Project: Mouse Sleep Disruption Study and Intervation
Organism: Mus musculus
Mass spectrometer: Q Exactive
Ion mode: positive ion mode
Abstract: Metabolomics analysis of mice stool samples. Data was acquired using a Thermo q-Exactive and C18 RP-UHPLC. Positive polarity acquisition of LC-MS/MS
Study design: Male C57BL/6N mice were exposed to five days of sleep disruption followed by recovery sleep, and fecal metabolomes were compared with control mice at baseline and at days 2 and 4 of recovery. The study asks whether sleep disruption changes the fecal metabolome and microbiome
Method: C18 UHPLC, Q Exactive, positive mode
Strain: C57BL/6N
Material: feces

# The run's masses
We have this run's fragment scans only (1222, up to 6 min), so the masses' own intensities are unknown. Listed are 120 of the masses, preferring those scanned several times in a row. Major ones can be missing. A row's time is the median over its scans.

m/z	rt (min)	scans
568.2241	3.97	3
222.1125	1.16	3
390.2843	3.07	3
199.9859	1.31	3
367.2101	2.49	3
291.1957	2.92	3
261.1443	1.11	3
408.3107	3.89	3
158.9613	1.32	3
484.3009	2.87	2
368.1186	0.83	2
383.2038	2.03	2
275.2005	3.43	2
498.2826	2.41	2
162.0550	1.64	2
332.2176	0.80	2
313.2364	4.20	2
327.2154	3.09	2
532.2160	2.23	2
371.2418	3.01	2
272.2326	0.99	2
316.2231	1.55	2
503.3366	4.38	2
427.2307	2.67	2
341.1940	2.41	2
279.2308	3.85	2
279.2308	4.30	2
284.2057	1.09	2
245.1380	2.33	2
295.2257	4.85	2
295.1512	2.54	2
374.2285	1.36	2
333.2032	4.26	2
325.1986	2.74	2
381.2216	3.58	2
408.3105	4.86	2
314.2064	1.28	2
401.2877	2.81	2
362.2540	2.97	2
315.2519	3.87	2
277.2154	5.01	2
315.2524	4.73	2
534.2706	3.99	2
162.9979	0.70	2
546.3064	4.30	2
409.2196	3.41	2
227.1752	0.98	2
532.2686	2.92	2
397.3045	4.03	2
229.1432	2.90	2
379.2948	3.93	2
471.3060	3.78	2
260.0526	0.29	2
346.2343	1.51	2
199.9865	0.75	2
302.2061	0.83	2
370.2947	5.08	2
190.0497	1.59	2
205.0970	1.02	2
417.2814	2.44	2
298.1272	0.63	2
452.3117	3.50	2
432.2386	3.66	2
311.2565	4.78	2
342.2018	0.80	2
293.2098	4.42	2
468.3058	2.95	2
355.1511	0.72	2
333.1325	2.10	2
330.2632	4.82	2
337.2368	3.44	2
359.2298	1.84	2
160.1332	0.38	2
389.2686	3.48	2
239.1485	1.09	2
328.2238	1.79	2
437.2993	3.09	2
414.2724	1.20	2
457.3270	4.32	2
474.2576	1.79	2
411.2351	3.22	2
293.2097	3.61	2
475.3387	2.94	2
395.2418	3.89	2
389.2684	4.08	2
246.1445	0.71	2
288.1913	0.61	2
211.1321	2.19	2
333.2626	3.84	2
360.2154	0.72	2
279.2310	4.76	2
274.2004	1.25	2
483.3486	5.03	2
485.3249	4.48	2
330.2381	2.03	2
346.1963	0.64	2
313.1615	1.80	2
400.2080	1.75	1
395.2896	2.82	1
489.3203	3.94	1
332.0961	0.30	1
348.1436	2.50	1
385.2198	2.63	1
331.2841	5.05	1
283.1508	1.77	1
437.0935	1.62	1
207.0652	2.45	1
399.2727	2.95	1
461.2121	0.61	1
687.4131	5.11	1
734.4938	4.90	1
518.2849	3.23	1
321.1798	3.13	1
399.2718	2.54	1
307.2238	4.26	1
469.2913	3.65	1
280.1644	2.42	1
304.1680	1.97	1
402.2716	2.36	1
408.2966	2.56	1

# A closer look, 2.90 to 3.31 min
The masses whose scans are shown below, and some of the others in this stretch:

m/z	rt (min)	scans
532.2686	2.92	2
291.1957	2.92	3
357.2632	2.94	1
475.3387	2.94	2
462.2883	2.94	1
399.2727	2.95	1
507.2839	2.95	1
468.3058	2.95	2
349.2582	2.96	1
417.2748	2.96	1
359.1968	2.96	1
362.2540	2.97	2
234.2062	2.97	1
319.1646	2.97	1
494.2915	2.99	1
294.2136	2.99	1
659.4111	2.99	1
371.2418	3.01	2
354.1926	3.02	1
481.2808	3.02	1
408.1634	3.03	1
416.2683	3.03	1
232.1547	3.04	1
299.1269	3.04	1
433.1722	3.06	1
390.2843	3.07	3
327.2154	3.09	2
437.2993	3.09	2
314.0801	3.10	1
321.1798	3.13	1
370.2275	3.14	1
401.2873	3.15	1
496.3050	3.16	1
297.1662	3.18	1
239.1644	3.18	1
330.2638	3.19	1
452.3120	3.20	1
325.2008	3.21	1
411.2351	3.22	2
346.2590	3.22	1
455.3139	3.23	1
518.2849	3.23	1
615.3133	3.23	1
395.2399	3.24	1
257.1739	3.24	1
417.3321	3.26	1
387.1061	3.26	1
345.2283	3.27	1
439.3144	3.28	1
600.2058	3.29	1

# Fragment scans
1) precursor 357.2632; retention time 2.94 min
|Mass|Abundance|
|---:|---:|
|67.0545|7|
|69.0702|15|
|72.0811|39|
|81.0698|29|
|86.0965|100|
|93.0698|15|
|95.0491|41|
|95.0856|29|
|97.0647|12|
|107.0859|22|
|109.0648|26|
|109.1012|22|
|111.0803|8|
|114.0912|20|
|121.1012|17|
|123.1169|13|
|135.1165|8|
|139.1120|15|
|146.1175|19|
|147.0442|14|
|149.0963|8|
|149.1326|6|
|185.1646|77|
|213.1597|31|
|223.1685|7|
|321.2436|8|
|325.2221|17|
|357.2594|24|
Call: Low-mass fragments fit 149.1326 C11H17+, 135.1165 C10H15+, 123.1169 C9H15+, 121.1012 C9H13+, 109.1012 C8H13+, 107.0859 C8H11+, 95.0856 C7H11+, 93.0698 C7H9+, 86.0965 C5H12N+, 81.0698 C6H9+, 72.0811 C4H10N+, 69.0702 C5H9+, 67.0545 C5H7+. Possible markers: 86.0965 (leucine or isoleucine immonium). No formula scored well. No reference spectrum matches.

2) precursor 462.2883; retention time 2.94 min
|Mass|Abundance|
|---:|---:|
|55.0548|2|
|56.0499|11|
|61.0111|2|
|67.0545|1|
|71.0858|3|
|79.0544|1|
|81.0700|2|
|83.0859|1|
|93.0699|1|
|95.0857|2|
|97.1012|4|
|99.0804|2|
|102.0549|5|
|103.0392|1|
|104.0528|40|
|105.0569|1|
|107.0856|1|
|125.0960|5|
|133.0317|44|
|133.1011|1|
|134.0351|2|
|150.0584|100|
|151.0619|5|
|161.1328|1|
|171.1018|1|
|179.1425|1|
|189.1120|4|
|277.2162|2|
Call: Tentative composition C23H44NO6S+.
Peaks: 189.1120 C9H17O4+ | 150.0584 C5H12NO2S+ | 133.0317 C5H9O2S+ | 125.0960 C8H13O+ | 104.0528 C4H10NS+ | 102.0549 C4H8NO2+ | 97.1012 C7H13+ | 56.0499 C3H6N+

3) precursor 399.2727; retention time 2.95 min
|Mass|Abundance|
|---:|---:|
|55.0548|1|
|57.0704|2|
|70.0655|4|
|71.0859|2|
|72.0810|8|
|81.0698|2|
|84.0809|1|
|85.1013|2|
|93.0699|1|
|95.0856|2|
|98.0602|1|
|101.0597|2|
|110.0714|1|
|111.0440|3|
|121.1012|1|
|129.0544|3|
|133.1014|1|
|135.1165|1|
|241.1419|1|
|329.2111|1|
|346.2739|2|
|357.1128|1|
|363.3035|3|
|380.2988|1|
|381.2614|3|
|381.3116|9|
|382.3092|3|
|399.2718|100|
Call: Precursor loses H2O to 381.2614. Low-mass fragments fit 135.1165 C10H15+, 133.1014 C10H13+, 121.1012 C9H13+, 95.0856 C7H11+, 93.0699 C7H9+, 85.1013 C6H13+, 84.0809 C5H10N+, 81.0698 C6H9+, 72.0810 C4H10N+, 71.0859 C5H11+, 70.0655 C4H8N+, 57.0704 C4H9+, 55.0548 C4H7+. Possible markers: 70.0655 (proline immonium). No formula scored well. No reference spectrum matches.

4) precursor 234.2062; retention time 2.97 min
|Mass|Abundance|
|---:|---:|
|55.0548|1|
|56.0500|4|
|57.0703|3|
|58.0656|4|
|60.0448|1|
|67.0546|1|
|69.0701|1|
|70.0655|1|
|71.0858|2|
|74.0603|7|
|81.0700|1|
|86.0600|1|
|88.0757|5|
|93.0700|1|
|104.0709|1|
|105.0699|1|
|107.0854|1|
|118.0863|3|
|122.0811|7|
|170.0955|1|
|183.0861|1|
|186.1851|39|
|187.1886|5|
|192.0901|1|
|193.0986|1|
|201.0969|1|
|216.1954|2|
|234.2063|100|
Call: Tentatively N,N-bis(2-hydroxyethyl)octan-1-amine oxide, CCCCCCCC[N+]([O-])(CCO)CCO (C12H27NO3, [M+H]+).
Chance of each structure for C12H27NO3 [M+H]+: N,N-bis(2-hydroxyethyl)octan-1-amine oxide, CCCCCCCC[N+]([O-])(CCO)CCO (0.52) | CCCCC(CC)C[N+]([O-])(CCO)CCO (in silico) (0.03) | something else (0.45)
Peaks: 234.2063 C12H28NO3+ (precursor) | 186.1851 C11H24NO+ | 122.0811 C4H12NO3+ | 118.0863 C5H12NO2+ | 88.0757 C4H10NO+ | 74.0603 C3H8NO+ | 71.0858 C5H11+ | 58.0656 C3H8N+ | 57.0703 C4H9+ | 56.0500 C3H6N+

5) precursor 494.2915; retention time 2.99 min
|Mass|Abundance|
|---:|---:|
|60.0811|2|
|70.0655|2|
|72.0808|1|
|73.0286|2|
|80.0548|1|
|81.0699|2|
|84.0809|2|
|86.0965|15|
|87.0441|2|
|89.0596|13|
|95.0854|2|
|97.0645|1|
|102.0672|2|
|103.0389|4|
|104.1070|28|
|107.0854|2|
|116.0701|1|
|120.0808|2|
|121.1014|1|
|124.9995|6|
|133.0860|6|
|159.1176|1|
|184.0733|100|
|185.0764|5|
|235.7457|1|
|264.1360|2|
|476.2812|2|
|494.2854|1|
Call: Ion formula C23H45NO8P+; adduct and structure open.
Peaks: 494.2854 C23H45NO8P+ (precursor) | 184.0733 C5H15NO4P+ | 133.0860 C6H13O3+ | 124.9995 C2H6O4P+ | 104.1070 C5H14NO+ | 103.0389 C4H7O3+ | 89.0596 C4H9O2+ | 86.0965 C5H12N+

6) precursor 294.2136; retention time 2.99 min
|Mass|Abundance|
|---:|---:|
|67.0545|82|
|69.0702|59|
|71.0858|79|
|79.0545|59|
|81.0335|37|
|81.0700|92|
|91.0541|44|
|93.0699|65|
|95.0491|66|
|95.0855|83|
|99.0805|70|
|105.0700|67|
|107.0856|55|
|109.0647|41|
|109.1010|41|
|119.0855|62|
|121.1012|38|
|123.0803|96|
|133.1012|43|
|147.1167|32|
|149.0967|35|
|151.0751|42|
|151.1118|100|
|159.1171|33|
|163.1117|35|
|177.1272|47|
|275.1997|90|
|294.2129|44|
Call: Tentative composition C18H29O3+. The selected precursor is its M+1 isotope peak.

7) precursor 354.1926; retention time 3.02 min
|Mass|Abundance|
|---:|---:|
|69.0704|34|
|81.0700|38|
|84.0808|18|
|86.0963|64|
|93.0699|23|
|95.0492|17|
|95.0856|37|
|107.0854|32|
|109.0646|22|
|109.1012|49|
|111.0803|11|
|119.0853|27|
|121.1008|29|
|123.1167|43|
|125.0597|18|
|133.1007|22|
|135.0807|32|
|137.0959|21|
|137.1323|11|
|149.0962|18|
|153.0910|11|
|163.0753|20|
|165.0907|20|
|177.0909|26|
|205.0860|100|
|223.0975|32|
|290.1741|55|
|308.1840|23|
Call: Likely formula C18H27NO6 ([M+H]+, ion C18H28NO6+). Class: Carboxylic acids and derivatives.
Chance of each structure for C18H27NO6 [M+H]+: CCC(C)C(NC(=O)CC1CCC(=O)C1CC=CCC(=O)O)C(=O)O (0.48) | something else (0.52)
Peaks: 308.1840 C17H26NO4+ | 290.1741 C17H24NO3+ | 223.0975 C12H15O4+ | 205.0860 C12H13O3+ | 177.0909 C11H13O2+ | 165.0907 C10H13O2+ | 163.0753 C10H11O2+ | 153.0910 C9H13O2+ | 149.0962 C10H13O+ | 137.1323 C10H17+ | 137.0959 C9H13O+ | 135.0807 C9H11O+ | 133.1007 C10H13+ | 125.0597 C7H9O2+ | 123.1167 C9H15+ | 121.1008 C9H13+ | 119.0853 C9H11+ | 111.0803 C7H11O+ | 109.1012 C8H13+ | 109.0646 C7H9O+ | 107.0854 C8H11+ | 95.0856 C7H11+ | 95.0492 C6H7O+ | 93.0699 C7H9+ | 86.0963 C5H12N+ | 84.0808 C5H10N+ | 81.0700 C6H9+ | 69.0704 C5H9+

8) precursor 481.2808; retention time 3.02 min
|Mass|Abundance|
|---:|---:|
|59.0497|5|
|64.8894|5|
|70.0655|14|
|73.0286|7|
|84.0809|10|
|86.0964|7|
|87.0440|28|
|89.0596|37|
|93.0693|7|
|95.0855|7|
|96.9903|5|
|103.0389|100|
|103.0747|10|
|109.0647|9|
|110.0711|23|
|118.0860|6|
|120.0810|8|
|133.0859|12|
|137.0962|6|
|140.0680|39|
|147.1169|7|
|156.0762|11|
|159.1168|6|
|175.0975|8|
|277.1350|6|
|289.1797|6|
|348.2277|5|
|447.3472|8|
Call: Low-mass fragments fit 159.1168 C12H15+, 147.1169 C11H15+, 120.0810 C8H10N+, 118.0860 C5H12NO2+, 103.0389 C4H7O3+, 95.0855 C7H11+, 93.0693 C7H9+, 89.0596 C4H9O2+, 87.0440 C4H7O2+, 86.0964 C5H12N+, 84.0809 C5H10N+, 73.0286 C3H5O2+, 70.0655 C4H8N+, 59.0497 C3H7O+. Possible markers: 89.0596 (polyethylene glycol unit). No formula scored well. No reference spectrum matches.

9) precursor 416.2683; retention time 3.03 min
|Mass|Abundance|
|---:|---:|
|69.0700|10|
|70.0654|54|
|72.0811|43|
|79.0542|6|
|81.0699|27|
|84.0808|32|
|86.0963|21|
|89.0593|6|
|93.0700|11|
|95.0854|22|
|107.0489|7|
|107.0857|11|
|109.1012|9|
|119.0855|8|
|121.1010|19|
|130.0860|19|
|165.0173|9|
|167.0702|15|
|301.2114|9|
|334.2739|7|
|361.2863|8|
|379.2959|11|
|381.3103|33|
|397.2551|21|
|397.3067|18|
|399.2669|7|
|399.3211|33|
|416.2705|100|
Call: Low-mass fragments fit 121.1010 C9H13+, 119.0855 C9H11+, 109.1012 C8H13+, 107.0857 C8H11+, 95.0854 C7H11+, 93.0700 C7H9+, 89.0593 C4H9O2+, 86.0963 C5H12N+, 84.0808 C5H10N+, 81.0699 C6H9+, 79.0542 C6H7+, 72.0811 C4H10N+, 70.0654 C4H8N+, 69.0700 C5H9+. Possible markers: 86.0963 (leucine or isoleucine immonium), 84.0808 (lysine or pipecolate immonium), 70.0654 (proline immonium). No formula scored well. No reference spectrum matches.

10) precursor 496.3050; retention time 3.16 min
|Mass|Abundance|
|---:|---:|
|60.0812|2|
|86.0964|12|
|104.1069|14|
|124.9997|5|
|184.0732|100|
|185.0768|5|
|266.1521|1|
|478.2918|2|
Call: Lipid PC 15:0 (C23H46NO8P, [M+H]+); chains and positions are not fixed.
Peaks: 184.0732 C5H15NO4P+ | 124.9997 C2H6O4P+ | 104.1069 C5H14NO+ | 86.0964 C5H12N+

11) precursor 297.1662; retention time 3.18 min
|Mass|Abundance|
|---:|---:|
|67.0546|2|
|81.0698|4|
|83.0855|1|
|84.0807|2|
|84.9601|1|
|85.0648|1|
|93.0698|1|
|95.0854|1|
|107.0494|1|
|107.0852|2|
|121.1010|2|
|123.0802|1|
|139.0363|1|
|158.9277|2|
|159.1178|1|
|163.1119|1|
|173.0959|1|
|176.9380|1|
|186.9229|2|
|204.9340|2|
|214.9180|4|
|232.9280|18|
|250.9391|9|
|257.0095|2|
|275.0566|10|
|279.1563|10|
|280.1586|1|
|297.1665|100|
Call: Likely formula C14H26O5 ([M+Na]+, ion C14H26NaO5+).

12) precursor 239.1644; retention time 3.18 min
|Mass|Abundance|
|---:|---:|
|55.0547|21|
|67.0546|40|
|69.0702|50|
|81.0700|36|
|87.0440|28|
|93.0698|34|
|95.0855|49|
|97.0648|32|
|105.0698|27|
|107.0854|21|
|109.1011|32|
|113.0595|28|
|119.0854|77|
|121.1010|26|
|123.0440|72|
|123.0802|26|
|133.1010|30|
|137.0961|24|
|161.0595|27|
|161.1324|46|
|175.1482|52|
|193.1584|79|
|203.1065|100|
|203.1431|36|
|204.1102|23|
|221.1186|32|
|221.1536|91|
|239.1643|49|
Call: Likely formula C14H22O3 ([M+H]+, ion C14H23O3+). This scan alone may not settle the call.
Peaks: 239.1643 C14H23O3+ (precursor) | 221.1536 C14H21O2+ | 203.1431 C14H19O+ | 193.1584 C13H21O+ | 175.1482 C13H19+ | 161.1324 C12H17+ | 137.0961 C9H13O+ | 133.1010 C10H13+ | 123.0802 C8H11O+ | 123.0440 C7H7O2+ | 121.1010 C9H13+ | 119.0854 C9H11+ | 113.0595 C6H9O2+ | 109.1011 C8H13+ | 107.0854 C8H11+ | 105.0698 C8H9+ | 97.0648 C6H9O+ | 95.0855 C7H11+ | 93.0698 C7H9+ | 87.0440 C4H7O2+ | 81.0700 C6H9+ | 69.0702 C5H9+ | 67.0546 C5H7+ | 55.0547 C4H7+

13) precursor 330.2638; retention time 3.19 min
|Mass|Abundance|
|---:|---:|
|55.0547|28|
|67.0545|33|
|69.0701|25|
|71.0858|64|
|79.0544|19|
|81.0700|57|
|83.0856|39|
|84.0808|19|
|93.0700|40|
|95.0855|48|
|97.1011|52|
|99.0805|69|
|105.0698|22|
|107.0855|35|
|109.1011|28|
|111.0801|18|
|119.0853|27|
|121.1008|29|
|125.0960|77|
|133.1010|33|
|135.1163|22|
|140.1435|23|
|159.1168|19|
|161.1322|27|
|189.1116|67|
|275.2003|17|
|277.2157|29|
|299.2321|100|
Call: Ion formula C18H36NO4+; adduct and structure open.
Peaks: 277.2157 C18H29O2+ | 189.1116 C9H17O4+ | 161.1322 C12H17+ | 159.1168 C12H15+ | 135.1163 C10H15+ | 133.1010 C10H13+ | 125.0960 C8H13O+ | 121.1008 C9H13+ | 119.0853 C9H11+ | 111.0801 C7H11O+ | 109.1011 C8H13+ | 107.0855 C8H11+ | 105.0698 C8H9+ | 99.0805 C6H11O+ | 97.1011 C7H13+ | 95.0855 C7H11+ | 93.0700 C7H9+ | 83.0856 C6H11+ | 81.0700 C6H9+ | 79.0544 C6H7+ | 71.0858 C5H11+ | 69.0701 C5H9+ | 67.0545 C5H7+ | 55.0547 C4H7+

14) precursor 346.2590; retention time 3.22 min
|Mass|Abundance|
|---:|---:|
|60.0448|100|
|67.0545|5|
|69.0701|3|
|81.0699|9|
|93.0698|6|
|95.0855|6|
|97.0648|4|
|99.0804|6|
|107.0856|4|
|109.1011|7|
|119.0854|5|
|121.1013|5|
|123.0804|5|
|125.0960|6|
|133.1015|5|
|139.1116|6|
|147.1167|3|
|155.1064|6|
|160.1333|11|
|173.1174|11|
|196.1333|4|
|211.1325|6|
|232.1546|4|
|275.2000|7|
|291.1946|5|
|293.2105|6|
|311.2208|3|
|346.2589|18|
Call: Tentative composition C18H36NO5+. This scan alone may not settle the call.
Peaks: 346.2589 C18H36NO5+ (precursor) | 293.2105 C18H29O3+ | 275.2000 C18H27O2+ | 232.1546 C11H22NO4+ | 173.1174 C9H17O3+ | 160.1333 C8H18NO2+ | 155.1064 C9H15O2+ | 139.1116 C9H15O+ | 133.1015 C10H13+ | 125.0960 C8H13O+ | 123.0804 C8H11O+ | 121.1013 C9H13+ | 119.0854 C9H11+ | 109.1011 C8H13+ | 107.0856 C8H11+ | 99.0804 C6H11O+ | 95.0855 C7H11+ | 93.0698 C7H9+ | 81.0699 C6H9+ | 67.0545 C5H7+ | 60.0448 C2H6NO+

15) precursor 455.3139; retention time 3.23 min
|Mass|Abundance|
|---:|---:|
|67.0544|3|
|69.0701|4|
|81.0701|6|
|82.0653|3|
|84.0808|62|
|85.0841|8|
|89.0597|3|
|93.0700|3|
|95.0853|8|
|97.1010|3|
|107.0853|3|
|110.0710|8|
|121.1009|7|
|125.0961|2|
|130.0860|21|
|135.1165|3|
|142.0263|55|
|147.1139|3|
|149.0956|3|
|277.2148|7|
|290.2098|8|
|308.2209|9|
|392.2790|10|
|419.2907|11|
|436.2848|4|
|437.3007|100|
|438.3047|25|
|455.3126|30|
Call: Low-mass fragments fit 121.1009 C9H13+, 95.0853 C7H11+, 84.0808 C5H10N+, 81.0701 C6H9+. Possible markers: 84.0808 (lysine or pipecolate immonium). No formula scored well. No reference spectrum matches.

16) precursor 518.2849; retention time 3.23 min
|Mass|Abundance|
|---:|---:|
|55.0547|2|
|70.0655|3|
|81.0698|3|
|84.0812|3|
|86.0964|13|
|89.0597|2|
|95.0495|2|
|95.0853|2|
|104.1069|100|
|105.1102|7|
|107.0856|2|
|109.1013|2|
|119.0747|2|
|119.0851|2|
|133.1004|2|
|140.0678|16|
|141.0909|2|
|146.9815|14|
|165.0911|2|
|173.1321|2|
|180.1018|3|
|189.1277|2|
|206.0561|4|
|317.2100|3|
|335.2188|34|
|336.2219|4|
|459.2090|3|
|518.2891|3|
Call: Comes out with scan 10, and the two masses fit one molecule, C23H46NO8P, as [M+H]+ there and [M+Na]+ here. So this ion is probably C23H46NNaO8P+.
Peaks: 518.2891 C23H46NNaO8P+ (precursor) | 335.2188 C18H32NaO4+ | 146.9815 C2H5NaO4P+ | 140.0678 C5H11NNaO2+ | 104.1069 C5H14NO+ | 86.0964 C5H12N+

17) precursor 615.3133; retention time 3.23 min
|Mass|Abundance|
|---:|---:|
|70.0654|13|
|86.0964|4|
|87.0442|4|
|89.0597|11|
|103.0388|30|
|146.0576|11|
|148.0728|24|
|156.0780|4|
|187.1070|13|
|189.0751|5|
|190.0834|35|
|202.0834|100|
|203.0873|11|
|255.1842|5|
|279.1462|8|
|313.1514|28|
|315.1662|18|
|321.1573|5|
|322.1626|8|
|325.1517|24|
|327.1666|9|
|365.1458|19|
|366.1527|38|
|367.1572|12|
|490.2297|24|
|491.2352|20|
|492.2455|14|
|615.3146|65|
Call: Tentatively Urobilinogen, CCC1=C(C)C(Cc2[nH]c(Cc3[nH]c(CC4NC(=O)C(C)=C4CC)c(C)c3CCC(=O)O)c(CCC(=O)O)c2C)NC1=O (C33H44N4O6, [M+Na]+). Class: Tetrapyrroles and derivatives.
Chance of each structure for C33H44N4O6 [M+Na]+: Urobilinogen, CCC1=C(C)C(Cc2[nH]c(Cc3[nH]c(CC4NC(=O)C(C)=C4CC)c(C)c3CCC(=O)O)c(CCC(=O)O)c2C)NC1=O (0.62) | CCC1=C(C)C(Cc2[nH]c(Cc3[nH]c(CC4NC(=O)C(CC)=C4C)c(C)c3CCC(=O)O)c(CCC(=O)O)c2C)NC1=O (0.04) | something else (0.34)
Peaks: 615.3146 C33H44N4NaO6+ (precursor) | 491.2352 C32H31N2O3+ | 187.1070 C8H15N2O3+ | 148.0728 C7H11NNaO+ | 146.0576 C7H9NNaO+ | 103.0388 C4H7O3+ | 87.0442 C4H7O2+ | 86.0964 C5H12N+ | 70.0654 C4H8N+

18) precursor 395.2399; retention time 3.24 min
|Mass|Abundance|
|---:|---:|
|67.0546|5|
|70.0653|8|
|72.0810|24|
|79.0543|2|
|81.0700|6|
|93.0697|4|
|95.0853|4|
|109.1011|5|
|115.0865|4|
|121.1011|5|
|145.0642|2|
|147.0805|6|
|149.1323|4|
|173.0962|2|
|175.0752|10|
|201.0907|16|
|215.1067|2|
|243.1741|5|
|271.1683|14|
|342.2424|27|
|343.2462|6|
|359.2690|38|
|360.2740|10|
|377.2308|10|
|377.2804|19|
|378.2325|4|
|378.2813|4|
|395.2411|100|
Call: Precursor loses H2O to 377.2308. Low-mass fragments fit 149.1323 C11H17+, 121.1011 C9H13+, 115.0865 C5H11N2O+, 109.1011 C8H13+, 95.0853 C7H11+, 93.0697 C7H9+, 81.0700 C6H9+, 79.0543 C6H7+, 72.0810 C4H10N+, 70.0653 C4H8N+, 67.0546 C5H7+. Possible markers: 70.0653 (proline immonium). No formula scored well. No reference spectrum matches.

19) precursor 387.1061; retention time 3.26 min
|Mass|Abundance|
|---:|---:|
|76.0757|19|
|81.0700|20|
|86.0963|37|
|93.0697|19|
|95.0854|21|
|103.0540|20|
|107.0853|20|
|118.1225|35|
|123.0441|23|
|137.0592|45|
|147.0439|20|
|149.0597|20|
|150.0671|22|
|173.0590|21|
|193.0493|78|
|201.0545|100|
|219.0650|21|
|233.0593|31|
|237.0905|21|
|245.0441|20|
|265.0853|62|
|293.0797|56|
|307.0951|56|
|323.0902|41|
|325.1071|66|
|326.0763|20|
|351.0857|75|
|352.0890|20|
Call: Precursor loses 2 H2O to 351.0857, CH2O2 + H2O to 323.0902. Low-mass fragments fit 118.1225 C6H16NO+, 107.0853 C8H11+, 103.0540 C8H7+, 95.0854 C7H11+, 93.0697 C7H9+, 86.0963 C5H12N+, 81.0700 C6H9+, 76.0757 C3H10NO+. Possible markers: 86.0963 (leucine or isoleucine immonium). No formula scored well. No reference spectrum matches.

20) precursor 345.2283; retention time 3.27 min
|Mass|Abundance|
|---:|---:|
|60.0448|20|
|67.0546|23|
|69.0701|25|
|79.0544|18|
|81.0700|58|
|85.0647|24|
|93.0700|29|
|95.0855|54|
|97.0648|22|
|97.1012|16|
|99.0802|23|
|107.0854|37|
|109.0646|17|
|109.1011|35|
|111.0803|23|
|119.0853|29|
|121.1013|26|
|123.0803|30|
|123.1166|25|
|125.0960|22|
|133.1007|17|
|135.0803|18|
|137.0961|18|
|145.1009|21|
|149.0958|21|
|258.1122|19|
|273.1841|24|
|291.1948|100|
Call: Likely formula C18H32O6 ([M+H]+, ion C18H33O6+).
Chance of each structure for C18H32O6 [M+H]+: delta14-10-PhytoF, CCC(O)C=CC1OC(C(O)CCCCCCCC(=O)O)CC1O (0.06) | FA 18:2+4O, CCC(O)C1CC(O)C(C=CC(O)CCCCCCCC(=O)O)O1 (0.05) | delta14-9-PhytoF, CCC(O)C=CC(O)C1CC(O)C(CCCCCCCC(=O)O)O1 (0.04) | something else (0.85)
Peaks: 291.1948 C18H27O3+ | 273.1841 C18H25O2+ | 149.0958 C10H13O+ | 145.1009 C11H13+ | 137.0961 C9H13O+ | 135.0803 C9H11O+ | 133.1007 C10H13+ | 125.0960 C8H13O+ | 123.1166 C9H15+ | 123.0803 C8H11O+ | 121.1013 C9H13+ | 119.0853 C9H11+ | 111.0803 C7H11O+ | 109.1011 C8H13+ | 109.0646 C7H9O+ | 107.0854 C8H11+ | 99.0802 C6H11O+ | 97.1012 C7H13+ | 97.0648 C6H9O+ | 95.0855 C7H11+ | 93.0700 C7H9+ | 85.0647 C5H9O+ | 81.0700 C6H9+ | 79.0544 C6H7+ | 69.0701 C5H9+ | 67.0546 C5H7+

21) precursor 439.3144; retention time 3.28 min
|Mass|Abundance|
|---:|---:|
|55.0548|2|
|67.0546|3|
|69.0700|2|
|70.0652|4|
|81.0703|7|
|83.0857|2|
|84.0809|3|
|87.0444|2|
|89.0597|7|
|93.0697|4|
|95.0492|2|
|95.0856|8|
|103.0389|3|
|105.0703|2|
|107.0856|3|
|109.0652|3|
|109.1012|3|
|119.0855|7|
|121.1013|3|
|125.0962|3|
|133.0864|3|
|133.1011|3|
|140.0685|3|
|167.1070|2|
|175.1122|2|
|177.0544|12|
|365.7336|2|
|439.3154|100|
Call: Ion formula C22H44N2NaO5+; adduct and structure open. Another ion of the same compound would help confirm this.
Peaks: 439.3154 C22H44N2NaO5+ (precursor) | 177.0544 C10H9O3+ | 175.1122 C12H15O+ | 167.1070 C10H15O2+ | 140.0685 C5H11NNaO2+ | 133.1011 C10H13+ | 125.0962 C8H13O+ | 121.1013 C9H13+ | 119.0855 C9H11+ | 109.1012 C8H13+ | 109.0652 C7H9O+ | 107.0856 C8H11+ | 105.0703 C8H9+ | 103.0389 C4H7O3+ | 95.0856 C7H11+ | 95.0492 C6H7O+ | 93.0697 C7H9+ | 87.0444 C4H7O2+ | 84.0809 C5H10N+ | 83.0857 C6H11+ | 81.0703 C6H9+ | 70.0652 C4H8N+ | 69.0700 C5H9+ | 67.0546 C5H7+ | 55.0548 C4H7+

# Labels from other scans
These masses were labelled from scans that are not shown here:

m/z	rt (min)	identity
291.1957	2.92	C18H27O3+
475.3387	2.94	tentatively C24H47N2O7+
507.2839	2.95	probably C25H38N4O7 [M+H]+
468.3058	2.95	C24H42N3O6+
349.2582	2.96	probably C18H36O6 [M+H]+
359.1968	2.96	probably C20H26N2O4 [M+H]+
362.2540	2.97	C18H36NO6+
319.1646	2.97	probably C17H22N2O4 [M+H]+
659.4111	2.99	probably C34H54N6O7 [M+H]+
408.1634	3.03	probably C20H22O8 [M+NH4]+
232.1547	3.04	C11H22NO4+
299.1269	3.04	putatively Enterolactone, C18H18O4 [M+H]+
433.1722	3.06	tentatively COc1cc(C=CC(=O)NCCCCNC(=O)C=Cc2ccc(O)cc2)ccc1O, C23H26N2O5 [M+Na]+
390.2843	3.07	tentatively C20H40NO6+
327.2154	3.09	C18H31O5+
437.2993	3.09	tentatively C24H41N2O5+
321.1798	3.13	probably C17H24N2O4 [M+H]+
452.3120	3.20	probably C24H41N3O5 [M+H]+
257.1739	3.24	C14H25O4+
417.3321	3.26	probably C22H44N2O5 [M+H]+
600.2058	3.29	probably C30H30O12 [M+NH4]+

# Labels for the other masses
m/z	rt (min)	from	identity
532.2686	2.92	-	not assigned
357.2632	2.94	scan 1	not assigned
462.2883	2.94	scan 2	tentatively C23H44NO6S+
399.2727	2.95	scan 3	not assigned
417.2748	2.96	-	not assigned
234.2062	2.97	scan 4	tentatively N,N-bis(2-hydroxyethyl)octan-1-amine oxide, C12H27NO3 [M+H]+, usually a lab contaminant
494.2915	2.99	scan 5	C23H45NO8P+
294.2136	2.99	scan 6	perhaps an isotope peak of C18H29O3+
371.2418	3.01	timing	probably [M+Na]+ of the molecule that gives 349.2582 (C18H36O6)
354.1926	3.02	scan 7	probably C18H27NO6 [M+H]+
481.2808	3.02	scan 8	not assigned
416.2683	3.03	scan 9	not assigned
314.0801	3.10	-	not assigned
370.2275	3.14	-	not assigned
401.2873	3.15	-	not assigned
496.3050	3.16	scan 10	PC 15:0, C23H46NO8P [M+H]+
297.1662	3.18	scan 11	probably C14H26O5 [M+Na]+
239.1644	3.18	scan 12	probably C14H22O3 [M+H]+
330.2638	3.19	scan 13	C18H36NO4+
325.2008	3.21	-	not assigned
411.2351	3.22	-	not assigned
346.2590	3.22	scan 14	tentatively C18H36NO5+
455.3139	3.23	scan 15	not assigned
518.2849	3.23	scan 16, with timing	probably [M+Na]+ of the molecule that gives 496.3050 (PC 15:0)
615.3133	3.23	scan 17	tentatively Urobilinogen, C33H44N4O6 [M+Na]+
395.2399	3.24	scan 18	not assigned
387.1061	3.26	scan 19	not assigned
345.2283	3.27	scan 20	probably C18H32O6 [M+H]+
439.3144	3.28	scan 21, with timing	probably [M+Na]+ of the molecule that gives 417.3321 (C22H44N2O5)

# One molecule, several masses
- At 2.96 min, 2 masses probably come from one molecule, C18H36O6: 349.2582 [M+H]+ and 371.2418 [M+Na]+.
- At 3.16 min, 2 masses probably come from one molecule, PC 15:0 (C23H46NO8P): 496.3050 [M+H]+ and 518.2849 [M+Na]+.
- At 3.26 min, 2 masses probably come from one molecule, C22H44N2O5: 417.3321 [M+H]+ and 439.3144 [M+Na]+.